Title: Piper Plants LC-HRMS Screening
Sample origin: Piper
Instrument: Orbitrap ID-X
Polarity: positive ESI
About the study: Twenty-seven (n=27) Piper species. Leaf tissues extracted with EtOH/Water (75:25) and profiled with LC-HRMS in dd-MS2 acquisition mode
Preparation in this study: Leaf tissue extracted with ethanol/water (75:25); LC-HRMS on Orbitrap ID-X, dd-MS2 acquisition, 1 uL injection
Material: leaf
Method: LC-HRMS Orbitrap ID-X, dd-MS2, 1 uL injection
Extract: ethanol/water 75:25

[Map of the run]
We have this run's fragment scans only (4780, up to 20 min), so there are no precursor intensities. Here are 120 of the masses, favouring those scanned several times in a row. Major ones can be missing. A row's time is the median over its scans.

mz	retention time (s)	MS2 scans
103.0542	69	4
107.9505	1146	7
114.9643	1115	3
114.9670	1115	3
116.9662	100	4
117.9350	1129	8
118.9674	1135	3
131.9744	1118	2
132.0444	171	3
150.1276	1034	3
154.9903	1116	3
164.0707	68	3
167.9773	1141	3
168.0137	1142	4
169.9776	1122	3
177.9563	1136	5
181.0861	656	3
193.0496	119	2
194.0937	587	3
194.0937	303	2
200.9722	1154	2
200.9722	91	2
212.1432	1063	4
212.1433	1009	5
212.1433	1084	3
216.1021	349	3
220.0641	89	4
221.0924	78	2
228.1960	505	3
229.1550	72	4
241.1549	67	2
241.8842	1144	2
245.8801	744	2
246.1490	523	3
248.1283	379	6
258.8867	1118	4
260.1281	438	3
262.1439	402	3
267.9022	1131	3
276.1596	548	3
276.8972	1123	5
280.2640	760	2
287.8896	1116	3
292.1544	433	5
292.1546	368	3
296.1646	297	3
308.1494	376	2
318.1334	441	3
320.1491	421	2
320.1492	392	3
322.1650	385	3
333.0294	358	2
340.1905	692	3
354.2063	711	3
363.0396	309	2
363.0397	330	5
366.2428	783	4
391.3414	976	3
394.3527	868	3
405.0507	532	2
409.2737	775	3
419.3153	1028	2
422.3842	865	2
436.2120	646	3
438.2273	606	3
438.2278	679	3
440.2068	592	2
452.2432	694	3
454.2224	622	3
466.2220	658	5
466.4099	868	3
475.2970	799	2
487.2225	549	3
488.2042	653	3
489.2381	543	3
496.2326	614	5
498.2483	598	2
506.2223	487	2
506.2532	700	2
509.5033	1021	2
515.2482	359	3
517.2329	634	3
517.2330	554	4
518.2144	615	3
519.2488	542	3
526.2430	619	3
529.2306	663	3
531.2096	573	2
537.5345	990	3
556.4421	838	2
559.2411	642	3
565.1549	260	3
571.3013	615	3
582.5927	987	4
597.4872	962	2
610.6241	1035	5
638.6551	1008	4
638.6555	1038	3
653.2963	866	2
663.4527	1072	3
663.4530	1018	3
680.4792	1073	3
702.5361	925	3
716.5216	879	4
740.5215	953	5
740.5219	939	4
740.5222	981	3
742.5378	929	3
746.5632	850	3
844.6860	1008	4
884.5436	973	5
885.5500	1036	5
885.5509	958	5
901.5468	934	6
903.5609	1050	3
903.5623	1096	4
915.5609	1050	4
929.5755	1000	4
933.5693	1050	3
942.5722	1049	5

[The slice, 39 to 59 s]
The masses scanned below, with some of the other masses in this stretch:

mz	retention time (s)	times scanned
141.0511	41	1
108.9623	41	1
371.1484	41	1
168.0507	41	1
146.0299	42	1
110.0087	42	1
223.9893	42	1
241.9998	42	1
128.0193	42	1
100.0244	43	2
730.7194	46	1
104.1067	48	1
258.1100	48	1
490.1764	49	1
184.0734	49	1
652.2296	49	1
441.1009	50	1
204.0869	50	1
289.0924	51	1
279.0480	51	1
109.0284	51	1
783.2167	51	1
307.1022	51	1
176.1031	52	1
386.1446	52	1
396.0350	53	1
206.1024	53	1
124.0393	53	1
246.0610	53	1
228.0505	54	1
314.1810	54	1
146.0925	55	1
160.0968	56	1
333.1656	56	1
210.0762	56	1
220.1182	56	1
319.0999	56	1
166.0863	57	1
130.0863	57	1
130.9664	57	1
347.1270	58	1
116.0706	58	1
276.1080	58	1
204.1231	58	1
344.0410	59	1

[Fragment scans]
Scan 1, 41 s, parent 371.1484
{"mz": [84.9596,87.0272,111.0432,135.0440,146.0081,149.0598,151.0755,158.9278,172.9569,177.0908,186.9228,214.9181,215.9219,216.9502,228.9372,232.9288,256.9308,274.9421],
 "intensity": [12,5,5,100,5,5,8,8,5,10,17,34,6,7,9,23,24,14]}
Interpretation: Best ion formula, uncertain: C21H23O6+. Much of the strong signal is not assigned to this ion.

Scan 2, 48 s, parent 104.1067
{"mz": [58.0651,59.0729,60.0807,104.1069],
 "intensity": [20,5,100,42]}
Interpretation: Choline, C[N+](C)(C)CCO; C5H14NO, [M]+. No standard was run. (p = 0.93).
Peaks:
  58.0651: C3H8N+ dimethyliminium
  60.0807: C3H10N+ protonated trimethylamine
  104.1069: C5H14NO+ precursor
Possible structures for C5H14NO [M]+ (probability):
  Choline, C[N+](C)(C)CCO 0.93
  other 0.07

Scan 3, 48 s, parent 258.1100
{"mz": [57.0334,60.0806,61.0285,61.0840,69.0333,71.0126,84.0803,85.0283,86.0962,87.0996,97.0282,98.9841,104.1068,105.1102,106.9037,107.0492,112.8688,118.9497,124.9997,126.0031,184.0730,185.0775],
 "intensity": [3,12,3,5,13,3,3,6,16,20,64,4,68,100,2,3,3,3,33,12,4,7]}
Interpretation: Composition C8H21NO6P+; not identified further. (p = 1.00). Class: Glycerophospholipids.
Peaks:
  60.0806: C3H10N+ (C5H11O6P lost)
  69.0333: C4H5O+
  85.0283: C4H5O2+
  86.0962: C5H12N+ (C3H9O6P lost)
  97.0282: C5H5O2+
  104.1068: C5H14NO+ (C3H7O5P lost)
  124.9997: C2H6O4P+ (C6H15NO2 lost)

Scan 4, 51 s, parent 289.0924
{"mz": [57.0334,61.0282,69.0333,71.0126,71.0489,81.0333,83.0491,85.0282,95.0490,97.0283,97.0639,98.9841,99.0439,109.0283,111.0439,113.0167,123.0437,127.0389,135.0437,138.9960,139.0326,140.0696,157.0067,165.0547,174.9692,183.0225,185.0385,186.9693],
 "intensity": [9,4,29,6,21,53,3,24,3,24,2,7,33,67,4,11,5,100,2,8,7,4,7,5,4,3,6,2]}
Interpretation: Composition C12H17O8+; not identified further. (p = 1.00).
Peaks:
  57.0334: C3H5O+
  69.0333: C4H5O+
  71.0126: C3H3O2+
  71.0489: C4H7O+
  81.0333: C5H5O+
  85.0282: C4H5O2+
  97.0283: C5H5O2+ (C7H12O6 lost)
  99.0439: C5H7O2+ (C7H10O6 lost)
  109.0283: C6H5O2+ (C6H12O6 lost)
  123.0437: C7H7O2+ (C5H10O6 lost)
  127.0389: C6H7O3+ (C6H10O5 lost)
  165.0547: C9H9O3+ (C3H8O5 lost)

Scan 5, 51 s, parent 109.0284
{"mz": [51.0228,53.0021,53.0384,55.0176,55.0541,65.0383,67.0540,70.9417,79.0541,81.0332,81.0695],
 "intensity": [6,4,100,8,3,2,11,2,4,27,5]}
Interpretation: Composition C6H5O2+; not identified further. (p = 1.00).
Peaks:
  51.0228: C4H3+ (C2H2O2 lost)
  53.0021: C3HO+ (C3H4O lost)
  53.0384: C4H5+ (C2O2 lost)
  55.0176: C3H3O+ (C3H2O lost)
  81.0332: C5H5O+ (CO lost)

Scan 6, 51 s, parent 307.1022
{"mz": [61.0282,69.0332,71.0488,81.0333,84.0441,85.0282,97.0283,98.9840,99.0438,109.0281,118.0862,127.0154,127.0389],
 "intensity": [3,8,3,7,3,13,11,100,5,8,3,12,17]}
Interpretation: Composition C12H19O9+; not identified further. This ion alone may not settle the call. Much of the strong signal is not assigned to this ion.

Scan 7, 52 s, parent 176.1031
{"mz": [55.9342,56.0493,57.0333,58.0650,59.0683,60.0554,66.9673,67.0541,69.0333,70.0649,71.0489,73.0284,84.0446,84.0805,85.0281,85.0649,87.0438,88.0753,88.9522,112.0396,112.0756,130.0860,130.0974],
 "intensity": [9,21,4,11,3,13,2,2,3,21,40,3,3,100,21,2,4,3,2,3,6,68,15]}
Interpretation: Ion C6H14N3O3+, likely [M+H]+ of C6H13N3O3; structure open. (p = 0.77).
Peaks:
  56.0493: C3H6N+ (C3H8N2O3 lost)
  58.0650: C3H8N+ (C3H6N2O3 lost)
  70.0649: C4H8N+ (C2H6N2O3 lost)
  71.0489: C4H7O+ (C2H7N3O2 lost)
  84.0805: C5H10N+ (CH4N2O3 lost)
  85.0281: C4H5O2+ (C2H9N3O lost)
  87.0438: C4H7O2+ (C2H7N3O lost)
  130.0974: C5H12N3O+ (CH2O2 lost)
Possible structures for C6H13N3O3 [M+H]+ (probability):
  5-Guanidino-2-hydroxypentanoic acid, N=C(N)NCCCC(O)C(=O)O 0.15
  Citrulline, NC(=O)NCCCC(N)C(=O)O 0.04
  CN(CCCC(N)C(=O)O)N=O (in silico) 0.04
  other 0.77

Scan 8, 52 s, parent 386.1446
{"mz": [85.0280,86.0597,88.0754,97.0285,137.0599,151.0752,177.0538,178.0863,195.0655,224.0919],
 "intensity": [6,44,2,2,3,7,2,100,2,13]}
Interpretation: Composition C17H24NO9+; not identified further. (p = 1.00).
Peaks:
  85.0280: C4H5O2+
  86.0597: C4H8NO+
  151.0752: C9H11O2+
  178.0863: C10H12NO2+
  224.0919: C11H14NO4+ (C6H10O5 lost)

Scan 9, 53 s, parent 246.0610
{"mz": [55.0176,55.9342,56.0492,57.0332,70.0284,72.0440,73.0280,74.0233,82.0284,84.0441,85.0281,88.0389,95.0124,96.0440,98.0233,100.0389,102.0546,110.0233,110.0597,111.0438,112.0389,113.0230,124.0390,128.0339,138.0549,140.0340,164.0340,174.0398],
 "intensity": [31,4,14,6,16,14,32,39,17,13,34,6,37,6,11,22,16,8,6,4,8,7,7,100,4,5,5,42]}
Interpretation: Composition C9H12NO7+; not identified further. (p = 0.96).
Peaks:
  55.0176: C3H3O+ (C6H9NO6 lost)
  56.0492: C3H6N+ (C6H6O7 lost)
  57.0332: C3H5O+ (C6H7NO6 lost)
  70.0284: C3H4NO+ (C6H8O6 lost)
  72.0440: C3H6NO+ (C6H6O6 lost)
  73.0280: C3H5O2+ (C6H7NO5 lost)
  74.0233: C2H4NO2+ (C7H8O5 lost)
  82.0284: C4H4NO+ (C5H8O6 lost)
  84.0441: C4H6NO+ (C5H6O6 lost)
  85.0281: C4H5O2+ (C5H7NO5 lost)
  88.0389: C3H6NO2+ (C6H6O5 lost)
  95.0124: C5H3O2+ (C4H9NO5 lost)
  96.0440: C5H6NO+ (C4H6O6 lost)
  98.0233: C4H4NO2+ (C5H8O5 lost)
  100.0389: C4H6NO2+ (C5H6O5 lost)
  102.0546: C4H8NO2+ (C5H4O5 lost)
  110.0233: C5H4NO2+ (C4H8O5 lost)
  110.0597: C6H8NO+ (C3H4O6 lost)
  111.0438: C6H7O2+ (C3H5NO5 lost)
  112.0389: C5H6NO2+ (C4H6O5 lost)
  113.0230: C5H5O3+ (C4H7NO4 lost)
  124.0390: C6H6NO2+ (C3H6O5 lost)
  128.0339: C5H6NO3+ (C4H6O4 lost)
  138.0549: C7H8NO2+ (C2H4O5 lost)
  140.0340: C6H6NO3+ (C3H6O4 lost)
  164.0340: C8H6NO3+
  174.0398: C6H8NO5+ (C3H4O2 lost)

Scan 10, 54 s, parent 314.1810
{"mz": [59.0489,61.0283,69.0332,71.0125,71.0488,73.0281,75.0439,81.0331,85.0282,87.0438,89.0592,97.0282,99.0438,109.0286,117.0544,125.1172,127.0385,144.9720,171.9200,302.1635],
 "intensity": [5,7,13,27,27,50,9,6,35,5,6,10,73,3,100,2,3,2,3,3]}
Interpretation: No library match. Candidate ion formulas, none certain: C12H28NO8+, score 0.83. Top candidate: [M+NH4]+ of C12H24O8. Assuming C12H28NO8+: fragment formulas: 117.0544 C5H9O3+, 99.0438 C5H7O2+, 97.0282 C5H5O2+, 89.0592 C4H9O2+, 87.0438 C4H7O2+, 85.0282 C4H5O2+, 81.0331 C5H5O+, 75.0439 C3H7O2+, 73.0281 C3H5O2+, 71.0488 C4H7O+, 71.0125 C3H3O2+, 69.0332 C4H5O+, 61.0283 C2H5O2+, 59.0489 C3H7O+.

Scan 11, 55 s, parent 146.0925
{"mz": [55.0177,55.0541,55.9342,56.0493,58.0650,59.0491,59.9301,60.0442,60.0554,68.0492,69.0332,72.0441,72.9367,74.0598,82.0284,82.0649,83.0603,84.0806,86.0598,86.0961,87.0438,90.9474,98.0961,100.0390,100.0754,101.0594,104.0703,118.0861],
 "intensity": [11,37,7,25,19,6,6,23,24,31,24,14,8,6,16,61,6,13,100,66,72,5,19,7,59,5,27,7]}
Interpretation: Composition C5H12N3O2+; not identified further. (p = 1.00).
Peaks:
  55.0177: C3H3O+ (C2H9N3O lost)
  55.0541: C4H7+ (CH5N3O2 lost)
  56.0493: C3H6N+ (C2H6N2O2 lost)
  58.0650: C3H8N+ (C2H4N2O2 lost)
  59.0491: C3H7O+ (C2H5N3O lost)
  60.0442: C2H6NO+ (C3H6N2O lost)
  68.0492: C4H6N+ (CH6N2O2 lost)
  69.0332: C4H5O+ (CH7N3O lost)
  72.0441: C3H6NO+ (C2H6N2O lost)
  74.0598: C3H8NO+ (C2H4N2O lost)
  82.0284: C4H4NO+
  83.0603: C4H7N2+ (CH5NO2 lost)
  86.0598: C4H8NO+ (CH4N2O lost)
  87.0438: C4H7O2+ (CH5N3 lost)
  100.0390: C4H6NO2+ (CH6N2 lost)
  104.0703: C4H10NO2+ (CH2N2 lost)

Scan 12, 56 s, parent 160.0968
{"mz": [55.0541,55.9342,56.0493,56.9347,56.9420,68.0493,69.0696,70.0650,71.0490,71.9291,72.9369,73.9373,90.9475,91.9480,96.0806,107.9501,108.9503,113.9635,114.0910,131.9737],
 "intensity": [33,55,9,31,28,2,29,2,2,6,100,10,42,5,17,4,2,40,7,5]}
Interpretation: Ion C7H14NO3+, likely [M+H]+ of C7H13NO3; structure open. Much of the strong signal is not assigned to this ion.

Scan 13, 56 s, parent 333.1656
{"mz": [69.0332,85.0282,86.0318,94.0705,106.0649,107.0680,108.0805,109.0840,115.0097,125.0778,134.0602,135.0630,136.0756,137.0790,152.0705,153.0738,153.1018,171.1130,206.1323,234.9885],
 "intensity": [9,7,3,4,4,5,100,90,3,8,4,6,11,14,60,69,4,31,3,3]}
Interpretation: Best ion formula, uncertain: C14H25N2O7+. (p = 0.74).
Peaks:
  69.0332: C4H5O+
  85.0282: C4H5O2+
  106.0649: C7H8N+
  108.0805: C7H10N+
  136.0756: C8H10NO+ (C6H15NO6 lost)
  152.0705: C8H10NO2+ (C6H15NO5 lost)
  153.1018: C8H13N2O+ (C6H12O6 lost)
  171.1130: C8H15N2O2+ (C6H10O5 lost)

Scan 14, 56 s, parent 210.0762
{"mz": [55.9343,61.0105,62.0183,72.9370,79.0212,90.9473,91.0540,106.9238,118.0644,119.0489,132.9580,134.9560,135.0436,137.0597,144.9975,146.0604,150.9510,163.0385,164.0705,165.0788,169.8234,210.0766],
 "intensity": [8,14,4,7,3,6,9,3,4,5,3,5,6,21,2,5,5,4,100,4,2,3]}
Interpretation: Ion C10H12NO4+, likely [M+H]+ of C10H11NO4; structure open. (p = 0.97).
Peaks:
  91.0540: C7H7+ (C3H5NO4 lost)
  119.0489: C8H7O+ (C2H5NO3 lost)
  135.0436: C8H7O2+ (C2H5NO2 lost)
  137.0597: C8H9O2+ (C2H3NO2 lost)
  146.0604: C9H8NO+ (CH2O2 + H2O lost)
  164.0705: C9H10NO2+ (CH2O2 lost)
  210.0766: C10H12NO4+ precursor
Possible structures for C10H11NO4 [M+H]+ (probability):
  O=C(O)C1NCCc2cc(O)c(O)cc21 0.18
  O=C(O)C1Cc2cc(O)c(O)cc2CN1 0.11
  other 0.71

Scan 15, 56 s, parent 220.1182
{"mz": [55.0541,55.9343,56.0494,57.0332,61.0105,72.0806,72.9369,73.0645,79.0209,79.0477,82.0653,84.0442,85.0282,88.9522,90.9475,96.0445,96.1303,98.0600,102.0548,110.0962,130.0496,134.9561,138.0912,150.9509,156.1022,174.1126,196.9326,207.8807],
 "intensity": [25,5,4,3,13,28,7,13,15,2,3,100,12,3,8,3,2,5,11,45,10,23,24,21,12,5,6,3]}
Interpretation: Ion C9H18NO5+, likely [M+H]+ of C9H17NO5; structure open. (p = 0.99).
Peaks:
  55.0541: C4H7+ (C5H11NO5 lost)
  56.0494: C3H6N+ (C6H12O5 lost)
  72.0806: C4H10N+ (C5H8O5 lost)
  73.0645: C4H9O+ (C5H9NO4 lost)
  84.0442: C4H6NO+ (C5H12O4 lost)
  85.0282: C4H5O2+ (C5H13NO3 lost)
  98.0600: C5H8NO+ (C4H10O4 lost)
  102.0548: C4H8NO2+ (C5H10O3 lost)
  110.0962: C7H12N+ (C2H6O5 lost)
  130.0496: C5H8NO3+ (C4H10O2 lost)
  138.0912: C8H12NO+
  156.1022: C8H14NO2+ (CH2O2 + H2O lost)
  174.1126: C8H16NO3+ (CH2O2 lost)

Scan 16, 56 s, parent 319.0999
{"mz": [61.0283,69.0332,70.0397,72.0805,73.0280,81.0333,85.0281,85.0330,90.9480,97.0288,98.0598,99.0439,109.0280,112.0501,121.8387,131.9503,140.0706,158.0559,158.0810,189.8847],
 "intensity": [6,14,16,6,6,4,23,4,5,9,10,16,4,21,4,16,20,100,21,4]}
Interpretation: Best ion formula, uncertain: C11H20NaO9+. This ion alone may not settle the call.

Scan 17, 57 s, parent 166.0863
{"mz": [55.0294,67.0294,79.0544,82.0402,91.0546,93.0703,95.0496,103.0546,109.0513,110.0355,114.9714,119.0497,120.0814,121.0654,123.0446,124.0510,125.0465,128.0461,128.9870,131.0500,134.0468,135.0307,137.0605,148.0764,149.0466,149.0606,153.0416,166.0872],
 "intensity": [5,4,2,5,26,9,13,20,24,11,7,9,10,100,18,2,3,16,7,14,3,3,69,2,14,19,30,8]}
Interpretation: Ion C9H12NO2+, likely [M+H]+ of C9H11NO2; structure open. A better scan would help confirm this. (p = 0.78).
Peaks:
  91.0546: C7H7+ (C2H5NO2 lost)
  93.0703: C7H9+ (C2H3NO2 lost)
  95.0496: C6H7O+ (C3H5NO lost)
  103.0546: C8H7+ (CH5NO2 lost)
  109.0513: C6H7NO+•
  110.0355: C6H6O2+•
  119.0497: C8H7O+ (CH5NO lost)
  120.0814: C8H10N+ (CH2O2 lost)
  121.0654: C8H9O+ (CH3NO lost)
  123.0446: C7H7O2+ (C2H5N lost)
  166.0872: C9H12NO2+ precursor

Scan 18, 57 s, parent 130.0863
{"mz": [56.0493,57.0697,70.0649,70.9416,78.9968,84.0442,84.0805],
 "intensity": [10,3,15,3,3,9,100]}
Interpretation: Composition C6H12NO2+; not identified further. (p = 1.00).
Peaks:
  56.0493: C3H6N+ (C3H6O2 lost)
  70.0649: C4H8N+ (C2H4O2 lost)
  84.0442: C4H6NO+ (C2H6O lost)
  84.0805: C5H10N+ (CH2O2 lost)

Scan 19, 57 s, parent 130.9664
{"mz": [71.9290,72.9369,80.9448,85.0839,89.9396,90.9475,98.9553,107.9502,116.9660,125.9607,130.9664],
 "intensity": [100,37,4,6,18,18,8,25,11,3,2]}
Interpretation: Reads as inorganic or metal-containing ion. (p = 0.80)

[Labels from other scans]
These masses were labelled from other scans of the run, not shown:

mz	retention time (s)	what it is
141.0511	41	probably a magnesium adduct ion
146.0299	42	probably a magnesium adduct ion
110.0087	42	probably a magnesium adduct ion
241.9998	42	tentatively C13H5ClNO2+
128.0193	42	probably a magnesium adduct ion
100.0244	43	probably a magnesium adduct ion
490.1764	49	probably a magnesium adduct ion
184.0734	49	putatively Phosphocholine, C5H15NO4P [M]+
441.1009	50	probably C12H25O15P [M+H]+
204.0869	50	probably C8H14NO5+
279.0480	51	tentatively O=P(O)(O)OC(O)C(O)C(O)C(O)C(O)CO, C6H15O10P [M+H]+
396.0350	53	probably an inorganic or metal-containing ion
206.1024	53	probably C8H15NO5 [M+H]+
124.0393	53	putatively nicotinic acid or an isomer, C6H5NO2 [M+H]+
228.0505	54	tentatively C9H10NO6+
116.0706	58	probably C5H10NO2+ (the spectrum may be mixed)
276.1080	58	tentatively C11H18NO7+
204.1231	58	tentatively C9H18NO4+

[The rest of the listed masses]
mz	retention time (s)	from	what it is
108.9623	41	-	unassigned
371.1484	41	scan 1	tentatively C21H23O6+ (the spectrum may be mixed)
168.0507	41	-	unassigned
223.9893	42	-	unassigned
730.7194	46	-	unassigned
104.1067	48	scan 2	Choline, C5H14NO [M]+
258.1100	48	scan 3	C8H21NO6P+
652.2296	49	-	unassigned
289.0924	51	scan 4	C12H17O8+
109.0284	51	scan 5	C6H5O2+
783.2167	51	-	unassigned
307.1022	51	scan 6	probably C12H19O9+ (the spectrum may be mixed)
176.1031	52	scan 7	probably C6H13N3O3 [M+H]+
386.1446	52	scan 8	C17H24NO9+
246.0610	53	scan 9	C9H12NO7+
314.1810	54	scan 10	unassigned
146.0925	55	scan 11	C5H12N3O2+
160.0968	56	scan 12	probably C7H13NO3 [M+H]+ (the spectrum may be mixed)
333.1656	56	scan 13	tentatively C14H25N2O7+
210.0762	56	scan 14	probably C10H11NO4 [M+H]+
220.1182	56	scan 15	probably C9H17NO5 [M+H]+
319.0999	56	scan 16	tentatively C11H20NaO9+
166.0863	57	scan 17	probably C9H11NO2 [M+H]+
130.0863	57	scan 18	C6H12NO2+
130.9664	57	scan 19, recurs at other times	probably an inorganic or metal-containing ion (perhaps background, or a peak's tail)
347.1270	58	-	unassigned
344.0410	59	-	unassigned